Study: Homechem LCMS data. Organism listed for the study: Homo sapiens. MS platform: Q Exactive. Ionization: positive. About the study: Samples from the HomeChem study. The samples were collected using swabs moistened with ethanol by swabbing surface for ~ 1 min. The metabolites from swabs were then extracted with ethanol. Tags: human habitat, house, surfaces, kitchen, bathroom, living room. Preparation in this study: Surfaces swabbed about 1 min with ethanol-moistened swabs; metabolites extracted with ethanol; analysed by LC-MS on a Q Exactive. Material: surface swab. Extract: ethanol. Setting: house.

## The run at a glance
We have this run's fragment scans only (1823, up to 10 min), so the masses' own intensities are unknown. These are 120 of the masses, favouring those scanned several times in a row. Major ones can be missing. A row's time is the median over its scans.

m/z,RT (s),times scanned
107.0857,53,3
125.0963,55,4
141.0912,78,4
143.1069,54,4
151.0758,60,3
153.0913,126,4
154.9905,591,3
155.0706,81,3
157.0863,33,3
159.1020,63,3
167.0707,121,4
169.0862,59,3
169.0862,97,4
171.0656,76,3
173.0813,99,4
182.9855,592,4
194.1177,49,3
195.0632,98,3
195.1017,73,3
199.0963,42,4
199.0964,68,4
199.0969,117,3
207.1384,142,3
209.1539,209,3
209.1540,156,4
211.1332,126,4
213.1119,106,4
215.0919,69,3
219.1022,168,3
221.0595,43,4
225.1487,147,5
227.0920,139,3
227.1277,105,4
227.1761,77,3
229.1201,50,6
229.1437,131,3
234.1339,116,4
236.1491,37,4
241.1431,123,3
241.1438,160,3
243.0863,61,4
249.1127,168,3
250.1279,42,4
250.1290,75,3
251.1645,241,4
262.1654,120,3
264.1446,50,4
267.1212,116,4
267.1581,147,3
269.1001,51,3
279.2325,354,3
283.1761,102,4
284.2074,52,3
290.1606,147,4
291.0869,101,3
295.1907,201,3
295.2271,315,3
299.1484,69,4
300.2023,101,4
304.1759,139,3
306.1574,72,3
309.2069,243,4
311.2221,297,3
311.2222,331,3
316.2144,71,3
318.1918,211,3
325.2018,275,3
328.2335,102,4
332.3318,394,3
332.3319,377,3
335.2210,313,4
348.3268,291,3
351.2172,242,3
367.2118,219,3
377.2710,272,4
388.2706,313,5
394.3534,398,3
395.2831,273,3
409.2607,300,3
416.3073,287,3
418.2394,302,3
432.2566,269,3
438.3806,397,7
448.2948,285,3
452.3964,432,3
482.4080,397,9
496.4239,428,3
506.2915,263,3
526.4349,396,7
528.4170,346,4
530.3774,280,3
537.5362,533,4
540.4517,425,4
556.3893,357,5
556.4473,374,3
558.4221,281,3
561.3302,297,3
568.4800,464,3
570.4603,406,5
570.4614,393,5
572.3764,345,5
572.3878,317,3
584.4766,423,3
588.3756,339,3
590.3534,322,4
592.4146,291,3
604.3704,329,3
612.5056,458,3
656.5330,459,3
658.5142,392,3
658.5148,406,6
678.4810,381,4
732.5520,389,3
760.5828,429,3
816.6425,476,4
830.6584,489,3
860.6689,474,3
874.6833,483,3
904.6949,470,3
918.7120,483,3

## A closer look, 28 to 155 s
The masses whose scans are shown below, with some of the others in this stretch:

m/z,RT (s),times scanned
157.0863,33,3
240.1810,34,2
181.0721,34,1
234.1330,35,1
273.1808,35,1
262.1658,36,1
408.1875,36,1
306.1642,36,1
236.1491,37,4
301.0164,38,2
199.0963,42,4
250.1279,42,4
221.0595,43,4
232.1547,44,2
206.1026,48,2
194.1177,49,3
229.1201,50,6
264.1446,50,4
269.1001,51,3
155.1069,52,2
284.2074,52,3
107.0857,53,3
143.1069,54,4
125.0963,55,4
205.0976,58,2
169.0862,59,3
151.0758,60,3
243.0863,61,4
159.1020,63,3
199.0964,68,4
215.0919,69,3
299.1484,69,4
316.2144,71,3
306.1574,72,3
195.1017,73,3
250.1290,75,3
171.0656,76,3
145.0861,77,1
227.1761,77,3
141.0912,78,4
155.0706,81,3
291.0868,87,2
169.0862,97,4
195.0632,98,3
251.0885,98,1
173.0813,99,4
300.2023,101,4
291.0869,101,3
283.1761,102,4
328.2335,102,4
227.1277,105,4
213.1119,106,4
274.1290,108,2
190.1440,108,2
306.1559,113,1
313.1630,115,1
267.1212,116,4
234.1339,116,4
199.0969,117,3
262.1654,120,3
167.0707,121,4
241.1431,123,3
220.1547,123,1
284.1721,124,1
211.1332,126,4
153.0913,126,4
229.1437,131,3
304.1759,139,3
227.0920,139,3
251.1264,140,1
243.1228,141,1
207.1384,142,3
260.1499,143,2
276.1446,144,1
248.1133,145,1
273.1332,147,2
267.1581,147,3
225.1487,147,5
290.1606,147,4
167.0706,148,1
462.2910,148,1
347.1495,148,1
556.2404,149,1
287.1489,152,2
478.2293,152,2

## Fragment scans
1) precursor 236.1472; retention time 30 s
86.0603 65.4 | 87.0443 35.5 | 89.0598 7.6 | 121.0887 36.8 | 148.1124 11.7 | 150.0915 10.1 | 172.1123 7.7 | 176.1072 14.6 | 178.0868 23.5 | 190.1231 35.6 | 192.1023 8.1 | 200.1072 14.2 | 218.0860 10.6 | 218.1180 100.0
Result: Small ions: 148.1124 C10H14N+.

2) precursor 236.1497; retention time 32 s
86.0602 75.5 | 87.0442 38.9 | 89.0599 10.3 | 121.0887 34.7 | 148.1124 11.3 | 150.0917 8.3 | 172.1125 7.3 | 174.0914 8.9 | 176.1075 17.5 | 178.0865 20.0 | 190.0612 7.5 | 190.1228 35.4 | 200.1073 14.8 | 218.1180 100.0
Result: Composition C10H22NO5+; not identified further. This scan alone may not settle the call.

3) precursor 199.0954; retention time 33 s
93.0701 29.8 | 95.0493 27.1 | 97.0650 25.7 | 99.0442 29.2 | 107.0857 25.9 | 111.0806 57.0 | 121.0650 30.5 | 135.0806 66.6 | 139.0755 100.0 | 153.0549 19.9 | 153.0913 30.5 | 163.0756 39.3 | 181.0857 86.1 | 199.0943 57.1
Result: Precursor loses H2O to 181.0857. Small ions: 153.0913 C9H13O2+, 153.0549 C8H9O3+, 135.0806 C9H11O+, 121.0650 C8H9O+, 111.0806 C7H11O+, 107.0857 C8H11+, 99.0442 C5H7O2+, 97.0650 C6H9O+, 95.0493 C6H7O+, 93.0701 C7H9+.

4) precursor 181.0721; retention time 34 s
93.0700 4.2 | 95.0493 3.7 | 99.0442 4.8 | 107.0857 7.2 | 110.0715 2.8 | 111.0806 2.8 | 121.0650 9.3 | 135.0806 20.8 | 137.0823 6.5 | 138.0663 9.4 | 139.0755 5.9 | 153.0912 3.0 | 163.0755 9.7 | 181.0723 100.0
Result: Ion C7H9N4O2+, likely [M+H]+ of C7H8N4O2; structure open.

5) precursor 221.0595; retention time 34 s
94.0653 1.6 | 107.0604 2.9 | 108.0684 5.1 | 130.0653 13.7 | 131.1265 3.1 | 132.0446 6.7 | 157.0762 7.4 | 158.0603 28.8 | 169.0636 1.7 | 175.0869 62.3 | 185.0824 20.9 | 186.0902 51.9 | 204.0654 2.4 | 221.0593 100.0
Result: Tentative composition C10H10ClN4+. This scan alone may not settle the call.

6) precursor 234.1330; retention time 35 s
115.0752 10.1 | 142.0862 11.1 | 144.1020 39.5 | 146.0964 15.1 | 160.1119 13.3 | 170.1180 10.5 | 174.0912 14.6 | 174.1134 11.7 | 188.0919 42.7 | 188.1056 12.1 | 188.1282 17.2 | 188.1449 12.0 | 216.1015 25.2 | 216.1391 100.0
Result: Composition C10H20NO5+; not identified further. This scan alone may not settle the call.

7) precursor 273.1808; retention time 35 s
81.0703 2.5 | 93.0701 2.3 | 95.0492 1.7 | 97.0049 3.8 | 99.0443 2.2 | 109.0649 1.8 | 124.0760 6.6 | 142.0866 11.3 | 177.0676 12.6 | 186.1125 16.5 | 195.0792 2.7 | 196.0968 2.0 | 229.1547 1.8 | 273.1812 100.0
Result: Tentative composition C13H25N2O4+. This scan alone may not settle the call. Estimated probability 0.80.
Annotated peaks: 81.0703 C6H9+; 93.0701 C7H9+; 95.0492 C6H7O+; 99.0443 C5H7O2+; 109.0649 C7H9O+; 124.0760 C7H10NO+; 142.0866 C7H12NO2+; 186.1125 C9H16NO3+ (C4H9NO lost); 196.0968 C10H14NO3+; 229.1547 C11H21N2O3+ (C2H4O lost); 273.1812 C13H25N2O4+ (precursor)

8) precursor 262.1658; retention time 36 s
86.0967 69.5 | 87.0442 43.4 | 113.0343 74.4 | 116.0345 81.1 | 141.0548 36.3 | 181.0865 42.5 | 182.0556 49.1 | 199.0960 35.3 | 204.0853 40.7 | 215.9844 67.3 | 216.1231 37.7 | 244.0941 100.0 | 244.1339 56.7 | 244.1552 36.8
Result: Tentative composition C12H24NO5+. Estimated probability 0.57.
Annotated peaks: 86.0967 C5H12N+; 87.0442 C4H7O2+; 116.0345 C4H6NO3+; 141.0548 C7H9O3+; 181.0865 C10H13O3+; 199.0960 C10H15O4+; 216.1231 C10H18NO4+ (C2H6O lost); 244.1552 C12H22NO4+ (H2O lost)

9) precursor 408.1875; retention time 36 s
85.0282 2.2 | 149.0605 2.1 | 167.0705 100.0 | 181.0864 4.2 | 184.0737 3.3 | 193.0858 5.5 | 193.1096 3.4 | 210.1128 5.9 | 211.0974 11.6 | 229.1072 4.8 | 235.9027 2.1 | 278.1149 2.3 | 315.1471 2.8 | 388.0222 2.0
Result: [M+NH4]+ of C17H26O10; a weak lead is COc1cc(CC(O)CO)cc(OC)c1OC1OC(CO)C(O)C(O)C1O or something close to it. Estimated probability 0.51.
Annotated peaks: 167.0705 C9H11O3+; 181.0864 C10H13O3+; 193.0858 C11H13O3+; 210.1128 C11H16NO3+; 211.0974 C11H15O4+; 229.1072 C11H17O5+

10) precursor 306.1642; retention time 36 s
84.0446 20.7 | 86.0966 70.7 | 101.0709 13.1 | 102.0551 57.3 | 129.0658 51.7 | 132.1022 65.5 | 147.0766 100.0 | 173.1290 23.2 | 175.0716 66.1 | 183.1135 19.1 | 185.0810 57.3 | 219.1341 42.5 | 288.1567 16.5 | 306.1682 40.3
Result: Ion C12H24N3O6+, likely [M+H]+ of C12H23N3O6; structure open. Estimated probability 0.71.
Annotated peaks: 84.0446 C4H6NO+; 86.0966 C5H12N+; 101.0709 C4H9N2O+; 102.0551 C4H8NO2+; 129.0658 C5H9N2O2+; 132.1022 C6H14NO2+; 147.0766 C5H11N2O3+; 173.1290 C8H17N2O2+; 175.0716 C6H11N2O4+; 183.1135 C9H15N2O2+; 185.0810 C9H13O4+; 219.1341 C9H19N2O4+ (C3H5NO2 lost); 288.1567 C12H22N3O5+ (H2O lost); 306.1682 C12H24N3O6+ (precursor)

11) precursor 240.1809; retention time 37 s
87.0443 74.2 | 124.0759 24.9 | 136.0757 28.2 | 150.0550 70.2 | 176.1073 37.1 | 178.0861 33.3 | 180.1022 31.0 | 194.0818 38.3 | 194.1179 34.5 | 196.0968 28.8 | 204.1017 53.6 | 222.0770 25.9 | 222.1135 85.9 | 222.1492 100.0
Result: Composition C10H26NO5+; not identified further. This scan alone may not settle the call.

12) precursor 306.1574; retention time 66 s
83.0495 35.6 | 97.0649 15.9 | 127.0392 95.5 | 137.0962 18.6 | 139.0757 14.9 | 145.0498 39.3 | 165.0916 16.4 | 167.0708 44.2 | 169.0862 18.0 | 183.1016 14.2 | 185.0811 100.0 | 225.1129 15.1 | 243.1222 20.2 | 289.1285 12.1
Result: Tentative formulas, best first: C12H25N3O4P+ 0.22. Small ions: 139.0757 C8H11O2+, 137.0962 C9H13O+, 127.0392 C6H7O3+, 97.0649 C6H9O+, 83.0495 C5H7O+.

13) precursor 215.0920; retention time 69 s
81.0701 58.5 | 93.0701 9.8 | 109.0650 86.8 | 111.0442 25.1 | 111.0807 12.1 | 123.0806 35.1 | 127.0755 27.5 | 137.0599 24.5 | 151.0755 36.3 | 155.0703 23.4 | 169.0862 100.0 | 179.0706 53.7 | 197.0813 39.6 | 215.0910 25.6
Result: Ion C10H15O5+, likely [M+H]+ of C10H14O5; structure open. Estimated probability 0.86.
Annotated peaks: 81.0701 C6H9+; 93.0701 C7H9+; 109.0650 C7H9O+; 111.0442 C6H7O2+; 111.0807 C7H11O+; 127.0755 C7H11O2+ (C3H4O3 lost); 137.0599 C8H9O2+ (C2H6O3 lost); 151.0755 C9H11O2+ (CH2O2 + H2O lost); 155.0703 C8H11O3+ (C2H4O2 lost); 169.0862 C9H13O3+ (CH2O2 lost); 179.0706 C10H11O3+ (2 H2O lost); 197.0813 C10H13O4+ (H2O lost); 215.0910 C10H15O5+ (precursor)

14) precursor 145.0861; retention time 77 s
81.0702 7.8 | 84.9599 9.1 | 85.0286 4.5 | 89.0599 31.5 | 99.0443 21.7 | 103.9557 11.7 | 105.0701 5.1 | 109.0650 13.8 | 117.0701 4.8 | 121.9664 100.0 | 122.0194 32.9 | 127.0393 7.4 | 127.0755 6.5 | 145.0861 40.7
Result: Composition C7H13O3+; not identified further.

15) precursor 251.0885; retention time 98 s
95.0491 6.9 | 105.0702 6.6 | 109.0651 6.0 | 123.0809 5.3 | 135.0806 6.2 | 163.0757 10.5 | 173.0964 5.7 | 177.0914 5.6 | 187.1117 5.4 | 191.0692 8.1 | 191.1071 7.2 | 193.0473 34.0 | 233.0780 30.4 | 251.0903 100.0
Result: Composition C11H16NaO5+; not identified further. This ion alone may not settle the call. Estimated probability 0.91.
Annotated peaks: 95.0491 C6H7O+; 105.0702 C8H9+; 109.0651 C7H9O+; 135.0806 C9H11O+; 163.0757 C10H11O2+; 177.0914 C11H13O2+; 193.0473 C8H10NaO4+ (C3H6O lost); 233.0780 C11H14NaO4+ (H2O lost); 251.0903 C11H16NaO5+ (precursor)

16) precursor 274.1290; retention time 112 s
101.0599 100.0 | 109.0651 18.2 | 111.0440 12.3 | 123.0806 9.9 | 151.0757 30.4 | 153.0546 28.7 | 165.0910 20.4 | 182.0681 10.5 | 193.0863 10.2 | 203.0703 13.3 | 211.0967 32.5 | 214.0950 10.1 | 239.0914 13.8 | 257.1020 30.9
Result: Ion C12H20NO6+, likely [M+NH4]+ of C12H16O6; structure open. Estimated probability 0.96.
Annotated peaks: 101.0599 C5H9O2+; 109.0651 C7H9O+; 111.0440 C6H7O2+; 151.0757 C9H11O2+; 153.0546 C8H9O3+; 165.0910 C10H13O2+; 193.0863 C11H13O3+; 203.0703 C12H11O3+; 211.0967 C11H15O4+ (CH5NO2 lost); 239.0914 C12H15O5+ (H2O + NH3 lost); 257.1020 C12H17O6+ (NH3 lost)

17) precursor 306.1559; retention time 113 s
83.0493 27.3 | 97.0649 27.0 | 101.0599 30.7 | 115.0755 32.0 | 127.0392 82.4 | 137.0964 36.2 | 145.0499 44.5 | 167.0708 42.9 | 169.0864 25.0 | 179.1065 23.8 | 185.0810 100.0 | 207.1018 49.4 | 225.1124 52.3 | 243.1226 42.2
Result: Small ions: 169.0864 C9H13O3+, 145.0499 C6H9O4+, 137.0964 C9H13O+, 127.0392 C6H7O3+, 115.0755 C6H11O2+, 101.0599 C5H9O2+, 97.0649 C6H9O+, 83.0493 C5H7O+.

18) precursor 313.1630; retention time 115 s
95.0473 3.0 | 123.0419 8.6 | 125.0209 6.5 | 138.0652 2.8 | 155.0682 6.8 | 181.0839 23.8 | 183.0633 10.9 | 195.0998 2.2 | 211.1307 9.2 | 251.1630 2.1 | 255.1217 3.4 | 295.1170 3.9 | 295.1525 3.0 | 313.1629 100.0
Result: Ion C14H26NaO6+, likely [M+Na]+ of C14H26O6; structure open. Estimated probability 0.95.
Annotated peaks: 95.0473 C4H8NaO+; 123.0419 C5H8NaO2+; 125.0209 C4H6NaO3+; 155.0682 C6H12NaO3+; 181.0839 C8H14NaO3+; 183.0633 C7H12NaO4+; 195.0998 C9H16NaO3+; 211.1307 C10H20NaO3+; 251.1630 C13H24NaO3+ (CH2O3 lost); 255.1217 C11H20NaO5+ (C3H6O lost); 295.1525 C14H24NaO5+ (H2O lost); 313.1629 C14H26NaO6+ (precursor)

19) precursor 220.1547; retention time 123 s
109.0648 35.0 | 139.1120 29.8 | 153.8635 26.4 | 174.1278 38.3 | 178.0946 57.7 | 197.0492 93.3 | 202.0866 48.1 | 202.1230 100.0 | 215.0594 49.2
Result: Tentative composition C10H22NO4+. This ion alone may not settle the call.

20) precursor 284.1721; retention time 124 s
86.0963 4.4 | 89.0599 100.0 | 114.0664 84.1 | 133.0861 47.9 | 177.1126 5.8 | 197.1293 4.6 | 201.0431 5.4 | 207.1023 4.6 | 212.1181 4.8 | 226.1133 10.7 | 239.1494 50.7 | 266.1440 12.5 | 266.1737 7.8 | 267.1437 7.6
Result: Ion C11H26NO7+, likely [M+NH4]+ of C11H22O7; structure open. Estimated probability 0.90.
Ranked candidates for C11H22O7 [M+NH4]+: O=COCCOCCOCCOCCOCCO (in silico) 0.21; none of these 0.79
Annotated peaks: 89.0599 C4H9O2+; 133.0861 C6H13O3+; 177.1126 C8H17O4+; 239.1494 C10H23O6+ (CH3NO lost); 267.1437 C11H23O7+ (NH3 lost)

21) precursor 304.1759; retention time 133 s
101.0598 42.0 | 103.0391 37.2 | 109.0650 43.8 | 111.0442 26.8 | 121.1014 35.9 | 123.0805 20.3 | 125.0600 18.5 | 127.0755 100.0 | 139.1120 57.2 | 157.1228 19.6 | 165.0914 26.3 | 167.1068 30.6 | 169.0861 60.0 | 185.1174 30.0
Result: Ion C14H26NO6+, likely [M+NH4]+ of C14H22O6; structure open. Estimated probability 0.99.
Annotated peaks: 101.0598 C5H9O2+; 103.0391 C4H7O3+; 109.0650 C7H9O+; 111.0442 C6H7O2+; 121.1014 C9H13+; 125.0600 C7H9O2+; 127.0755 C7H11O2+; 139.1120 C9H15O+; 157.1228 C9H17O2+; 165.0914 C10H13O2+; 167.1068 C10H15O2+; 169.0861 C9H13O3+; 185.1174 C10H17O3+

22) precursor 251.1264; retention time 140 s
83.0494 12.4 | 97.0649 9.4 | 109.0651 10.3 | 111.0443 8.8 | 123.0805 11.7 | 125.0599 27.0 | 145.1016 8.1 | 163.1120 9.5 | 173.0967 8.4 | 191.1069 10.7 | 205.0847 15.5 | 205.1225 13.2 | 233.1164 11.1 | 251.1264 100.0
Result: Composition C12H20NaO4+; not identified further. This ion alone may not settle the call. Estimated probability 0.93.
Annotated peaks: 83.0494 C5H7O+; 97.0649 C6H9O+; 109.0651 C7H9O+; 111.0443 C6H7O2+; 125.0599 C7H9O2+; 145.1016 C11H13+; 163.1120 C11H15O+; 173.0967 C12H13O+; 191.1069 C12H15O2+; 205.0847 C10H14NaO3+ (C2H6O lost); 251.1264 C12H20NaO4+ (precursor)

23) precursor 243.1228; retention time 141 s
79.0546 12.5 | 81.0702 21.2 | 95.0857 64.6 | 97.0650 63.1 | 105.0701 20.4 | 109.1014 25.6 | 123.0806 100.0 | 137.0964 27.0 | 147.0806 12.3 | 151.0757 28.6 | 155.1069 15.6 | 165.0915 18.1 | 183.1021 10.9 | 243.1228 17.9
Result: Composition C12H19O5+; not identified further. This scan alone may not settle the call. Estimated probability 0.93.
Annotated peaks: 79.0546 C6H7+; 81.0702 C6H9+; 95.0857 C7H11+; 97.0650 C6H9O+; 105.0701 C8H9+; 109.1014 C8H13+; 137.0964 C9H13O+; 147.0806 C10H11O+; 151.0757 C9H11O2+ (C3H8O3 lost); 155.1069 C9H15O2+ (C3H4O3 lost); 165.0915 C10H13O2+ (C2H6O3 lost); 183.1021 C10H15O3+ (C2H4O2 lost); 243.1228 C12H19O5+ (precursor)

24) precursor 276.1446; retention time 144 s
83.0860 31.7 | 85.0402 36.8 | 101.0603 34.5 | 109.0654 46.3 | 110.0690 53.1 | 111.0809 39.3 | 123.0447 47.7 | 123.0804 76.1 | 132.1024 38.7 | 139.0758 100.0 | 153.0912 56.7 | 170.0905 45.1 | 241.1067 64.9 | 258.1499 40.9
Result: Composition C12H22NO6+; not identified further. Estimated probability 0.93.
Annotated peaks: 83.0860 C6H11+; 101.0603 C5H9O2+; 109.0654 C7H9O+; 111.0809 C7H11O+; 123.0447 C7H7O2+; 139.0758 C8H11O2+; 153.0912 C9H13O2+; 241.1067 C12H17O5+ (H2O + NH3 lost)

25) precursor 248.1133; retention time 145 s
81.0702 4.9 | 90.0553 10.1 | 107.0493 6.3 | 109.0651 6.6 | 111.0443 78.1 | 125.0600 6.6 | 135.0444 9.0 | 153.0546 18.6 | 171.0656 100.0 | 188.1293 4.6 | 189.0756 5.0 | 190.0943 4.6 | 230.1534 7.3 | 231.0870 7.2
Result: Ion C10H18NO6+, likely [M+NH4]+ of C10H14O6; structure open. Estimated probability 0.91.
Annotated peaks: 81.0702 C6H9+; 107.0493 C7H7O+; 109.0651 C7H9O+; 111.0443 C6H7O2+; 125.0600 C7H9O2+; 135.0444 C8H7O2+; 153.0546 C8H9O3+; 171.0656 C8H11O4+ (C2H7NO2 lost); 189.0756 C8H13O5+ (C2H5NO lost); 231.0870 C10H15O6+ (NH3 lost)

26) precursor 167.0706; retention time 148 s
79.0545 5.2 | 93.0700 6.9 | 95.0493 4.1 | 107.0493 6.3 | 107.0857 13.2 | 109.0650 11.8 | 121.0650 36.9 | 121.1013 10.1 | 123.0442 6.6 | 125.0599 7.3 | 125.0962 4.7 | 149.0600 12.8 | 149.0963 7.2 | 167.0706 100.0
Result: Composition C9H11O3+; not identified further. Estimated probability 1.00.
Annotated peaks: 79.0545 C6H7+ (C3H4O3 lost); 93.0700 C7H9+ (C2H2O3 lost); 95.0493 C6H7O+ (C3H4O2 lost); 107.0493 C7H7O+ (C2H4O2 lost); 109.0650 C7H9O+ (C2H2O2 lost); 121.0650 C8H9O+ (CH2O2 lost); 123.0442 C7H7O2+ (C2H4O lost); 125.0599 C7H9O2+ (C2H2O lost); 149.0600 C9H9O2+ (H2O lost); 167.0706 C9H11O3+ (precursor)

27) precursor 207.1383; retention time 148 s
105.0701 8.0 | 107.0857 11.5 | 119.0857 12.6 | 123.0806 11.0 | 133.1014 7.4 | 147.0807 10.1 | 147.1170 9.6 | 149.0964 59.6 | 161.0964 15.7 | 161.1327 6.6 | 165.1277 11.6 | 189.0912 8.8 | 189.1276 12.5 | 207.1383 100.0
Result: Composition C13H19O2+; not identified further. Estimated probability 1.00.
Annotated peaks: 105.0701 C8H9+; 107.0857 C8H11+; 119.0857 C9H11+ (C4H8O2 lost); 133.1014 C10H13+ (C3H6O2 lost); 147.0807 C10H11O+ (C3H8O lost); 147.1170 C11H15+ (C2H4O2 lost); 149.0964 C10H13O+ (C3H6O lost); 161.0964 C11H13O+ (C2H6O lost); 161.1327 C12H17+ (CH2O2 lost); 165.1277 C11H17O+ (C2H2O lost); 189.1276 C13H17O+ (H2O lost); 207.1383 C13H19O2+ (precursor)

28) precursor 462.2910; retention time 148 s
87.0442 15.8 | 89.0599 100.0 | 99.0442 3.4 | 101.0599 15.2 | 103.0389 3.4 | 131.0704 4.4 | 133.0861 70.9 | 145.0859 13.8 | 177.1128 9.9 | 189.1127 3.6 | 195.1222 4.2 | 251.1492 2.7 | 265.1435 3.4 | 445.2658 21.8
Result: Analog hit: undecaethylene glycol | OCCOCCOCCOCCOCCOCCOCCOCCOCCOCCOCCO | [M+NH4]+ | delta -58.0419 | -C3H6O. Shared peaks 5, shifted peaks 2. That gives C19H40O11 ([M+NH4]+). Treat the relationship as a lead only.
Annotated peaks: 87.0442 C4H7O2+; 89.0599 C4H9O2+; 131.0704 C6H11O3+; 133.0861 C6H13O3+; 177.1128 C8H17O4+; 445.2658 C19H41O11+ (NH3 lost)

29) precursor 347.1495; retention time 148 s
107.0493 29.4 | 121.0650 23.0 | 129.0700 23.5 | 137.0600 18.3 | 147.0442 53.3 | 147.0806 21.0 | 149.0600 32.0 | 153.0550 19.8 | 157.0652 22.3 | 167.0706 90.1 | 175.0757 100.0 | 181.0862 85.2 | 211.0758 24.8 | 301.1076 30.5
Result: Composition C19H23O6+; not identified further. Estimated probability 1.00.
Annotated peaks: 107.0493 C7H7O+; 121.0650 C8H9O+; 129.0700 C10H9+; 137.0600 C8H9O2+; 147.0442 C9H7O2+; 147.0806 C10H11O+; 149.0600 C9H9O2+; 153.0550 C8H9O3+; 157.0652 C11H9O+; 167.0706 C9H11O3+; 175.0757 C11H11O2+; 181.0862 C10H13O3+; 211.0758 C14H11O2+; 301.1076 C17H17O5+ (C2H6O lost)

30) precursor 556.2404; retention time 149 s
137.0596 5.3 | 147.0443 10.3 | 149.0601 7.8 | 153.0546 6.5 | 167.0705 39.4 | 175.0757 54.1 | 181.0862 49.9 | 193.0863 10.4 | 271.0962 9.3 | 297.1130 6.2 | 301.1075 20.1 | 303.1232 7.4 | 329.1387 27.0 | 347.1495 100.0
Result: Ion C26H38NO12+, likely [M+NH4]+ of C26H34O12; structure open. Estimated probability 0.97.
Annotated peaks: 137.0596 C8H9O2+; 147.0443 C9H7O2+; 149.0601 C9H9O2+; 153.0546 C8H9O3+; 167.0705 C9H11O3+; 175.0757 C11H11O2+; 181.0862 C10H13O3+; 193.0863 C11H13O3+; 271.0962 C16H15O4+; 297.1130 C18H17O4+; 301.1075 C17H17O5+; 303.1232 C17H19O5+; 329.1387 C19H21O5+; 347.1495 C19H23O6+

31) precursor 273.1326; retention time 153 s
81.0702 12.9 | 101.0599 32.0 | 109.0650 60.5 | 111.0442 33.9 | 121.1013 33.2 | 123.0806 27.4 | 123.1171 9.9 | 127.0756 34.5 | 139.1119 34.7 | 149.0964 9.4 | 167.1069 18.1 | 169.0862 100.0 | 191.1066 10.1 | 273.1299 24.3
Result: Ion C13H21O6+, likely [M+H]+ of C13H20O6; structure open. Estimated probability 0.90.
Annotated peaks: 81.0702 C6H9+; 101.0599 C5H9O2+; 109.0650 C7H9O+; 111.0442 C6H7O2+; 121.1013 C9H13+; 123.1171 C9H15+; 127.0756 C7H11O2+; 139.1119 C9H15O+; 149.0964 C10H13O+; 167.1069 C10H15O2+; 169.0862 C9H13O3+; 191.1066 C12H15O2+

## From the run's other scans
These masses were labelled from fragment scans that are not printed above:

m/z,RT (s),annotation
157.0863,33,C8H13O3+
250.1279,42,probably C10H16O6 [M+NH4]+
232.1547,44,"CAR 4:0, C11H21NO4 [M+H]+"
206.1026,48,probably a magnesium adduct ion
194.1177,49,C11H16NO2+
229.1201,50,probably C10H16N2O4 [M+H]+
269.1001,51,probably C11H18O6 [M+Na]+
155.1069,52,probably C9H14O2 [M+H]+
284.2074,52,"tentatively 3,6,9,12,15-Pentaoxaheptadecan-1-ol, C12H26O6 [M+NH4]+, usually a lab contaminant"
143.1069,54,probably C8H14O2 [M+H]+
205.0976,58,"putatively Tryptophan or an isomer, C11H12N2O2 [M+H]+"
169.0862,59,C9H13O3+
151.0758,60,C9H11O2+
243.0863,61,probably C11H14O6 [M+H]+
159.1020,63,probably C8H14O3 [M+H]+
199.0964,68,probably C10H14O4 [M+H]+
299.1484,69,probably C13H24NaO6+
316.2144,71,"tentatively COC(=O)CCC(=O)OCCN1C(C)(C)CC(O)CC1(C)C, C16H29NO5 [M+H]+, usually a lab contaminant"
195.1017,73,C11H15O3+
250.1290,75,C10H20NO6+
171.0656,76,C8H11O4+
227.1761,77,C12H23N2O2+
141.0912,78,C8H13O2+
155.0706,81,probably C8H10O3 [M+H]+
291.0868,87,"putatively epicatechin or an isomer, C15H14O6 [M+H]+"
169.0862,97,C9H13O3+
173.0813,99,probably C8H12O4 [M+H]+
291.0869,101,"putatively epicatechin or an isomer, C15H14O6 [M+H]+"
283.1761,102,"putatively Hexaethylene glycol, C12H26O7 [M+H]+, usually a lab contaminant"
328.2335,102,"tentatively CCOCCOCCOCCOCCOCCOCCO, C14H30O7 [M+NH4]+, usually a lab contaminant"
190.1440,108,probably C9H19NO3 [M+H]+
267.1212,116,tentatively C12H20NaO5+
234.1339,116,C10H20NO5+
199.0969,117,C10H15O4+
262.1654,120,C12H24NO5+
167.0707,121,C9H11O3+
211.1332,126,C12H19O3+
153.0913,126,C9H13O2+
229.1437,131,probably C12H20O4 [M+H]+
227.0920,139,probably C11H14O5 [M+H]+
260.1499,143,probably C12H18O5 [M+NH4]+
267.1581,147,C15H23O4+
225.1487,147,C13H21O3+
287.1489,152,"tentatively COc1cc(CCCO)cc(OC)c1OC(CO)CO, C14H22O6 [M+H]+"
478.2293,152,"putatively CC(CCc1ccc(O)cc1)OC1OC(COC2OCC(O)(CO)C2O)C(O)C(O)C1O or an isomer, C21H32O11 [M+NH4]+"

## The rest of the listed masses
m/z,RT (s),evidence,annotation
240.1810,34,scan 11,probably C10H26NO5+
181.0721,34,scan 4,probably C7H8N4O2 [M+H]+
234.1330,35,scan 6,probably C10H20NO5+
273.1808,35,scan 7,tentatively C13H25N2O4+
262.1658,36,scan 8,tentatively C12H24NO5+
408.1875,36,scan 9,"tentatively COc1cc(CC(O)CO)cc(OC)c1OC1OC(CO)C(O)C(O)C1O or an isomer, C17H26O10 [M+NH4]+"
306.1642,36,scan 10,probably C12H23N3O6 [M+H]+
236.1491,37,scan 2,probably C10H22NO5+
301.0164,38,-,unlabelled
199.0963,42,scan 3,unlabelled
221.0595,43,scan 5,tentatively C10H10ClN4+
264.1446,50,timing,probably [M+NH4]+ of the molecule that gives 269.1001 (C11H18O6)
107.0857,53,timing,probably [M+H-2H2O]+ of the molecule that gives 143.1069 (C8H14O2)
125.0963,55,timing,probably [M+H-H2O]+ of the molecule that gives 143.1069 (C8H14O2)
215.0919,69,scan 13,probably C10H14O5 [M+H]+
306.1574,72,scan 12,unlabelled
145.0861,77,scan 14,probably C7H13O3+
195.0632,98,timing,probably [M+Na]+ of the molecule that gives 173.0813 (C8H12O4)
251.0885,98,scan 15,probably C11H16NaO5+
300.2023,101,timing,"probably [M+NH4]+ of the molecule that gives 283.1761 (putatively Hexaethylene glycol), usually a lab contaminant"
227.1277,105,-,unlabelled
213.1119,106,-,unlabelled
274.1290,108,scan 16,probably C12H16O6 [M+NH4]+
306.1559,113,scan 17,unlabelled
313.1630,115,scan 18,probably C14H26O6 [M+Na]+
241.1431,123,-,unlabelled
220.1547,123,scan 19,tentatively C10H22NO4+
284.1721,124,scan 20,"probably C11H22O7 [M+NH4]+, in a PEG-type series, so probably a contaminant"
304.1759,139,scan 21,probably C14H22O6 [M+NH4]+
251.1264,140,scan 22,probably C12H20NaO4+
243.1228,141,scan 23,probably C12H19O5+
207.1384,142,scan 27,C13H19O2+
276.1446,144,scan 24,C12H22NO6+
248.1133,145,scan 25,probably C10H14O6 [M+NH4]+
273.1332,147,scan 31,probably C13H20O6 [M+H]+
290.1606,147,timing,probably [M+NH4]+ of the molecule that gives 273.1332 (C13H20O6)
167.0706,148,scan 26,C9H11O3+
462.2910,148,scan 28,probably C19H40O11 [M+NH4]+
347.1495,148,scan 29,C19H23O6+
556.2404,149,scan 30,probably C26H34O12 [M+NH4]+

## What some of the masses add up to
- At 51 s, 2 masses probably come from one molecule, C11H18O6: 269.1001 [M+Na]+ and 264.1446 [M+NH4]+.
- At 54 s, 3 masses probably come from one molecule, C8H14O2: 143.1069 [M+H]+, 125.0963 [M+H-H2O]+ and 107.0857 [M+H-2H2O]+.
- At 99 s, 2 masses probably come from one molecule, C8H12O4: 173.0813 [M+H]+ and 195.0632 [M+Na]+.
- At 102 s, 2 masses probably come from one molecule, putatively Hexaethylene glycol (C12H26O7), usually a lab contaminant: 283.1761 [M+H]+ and 300.2023 [M+NH4]+.
- At 147 s, 2 masses probably come from one molecule, C13H20O6: 273.1332 [M+H]+ and 290.1606 [M+NH4]+.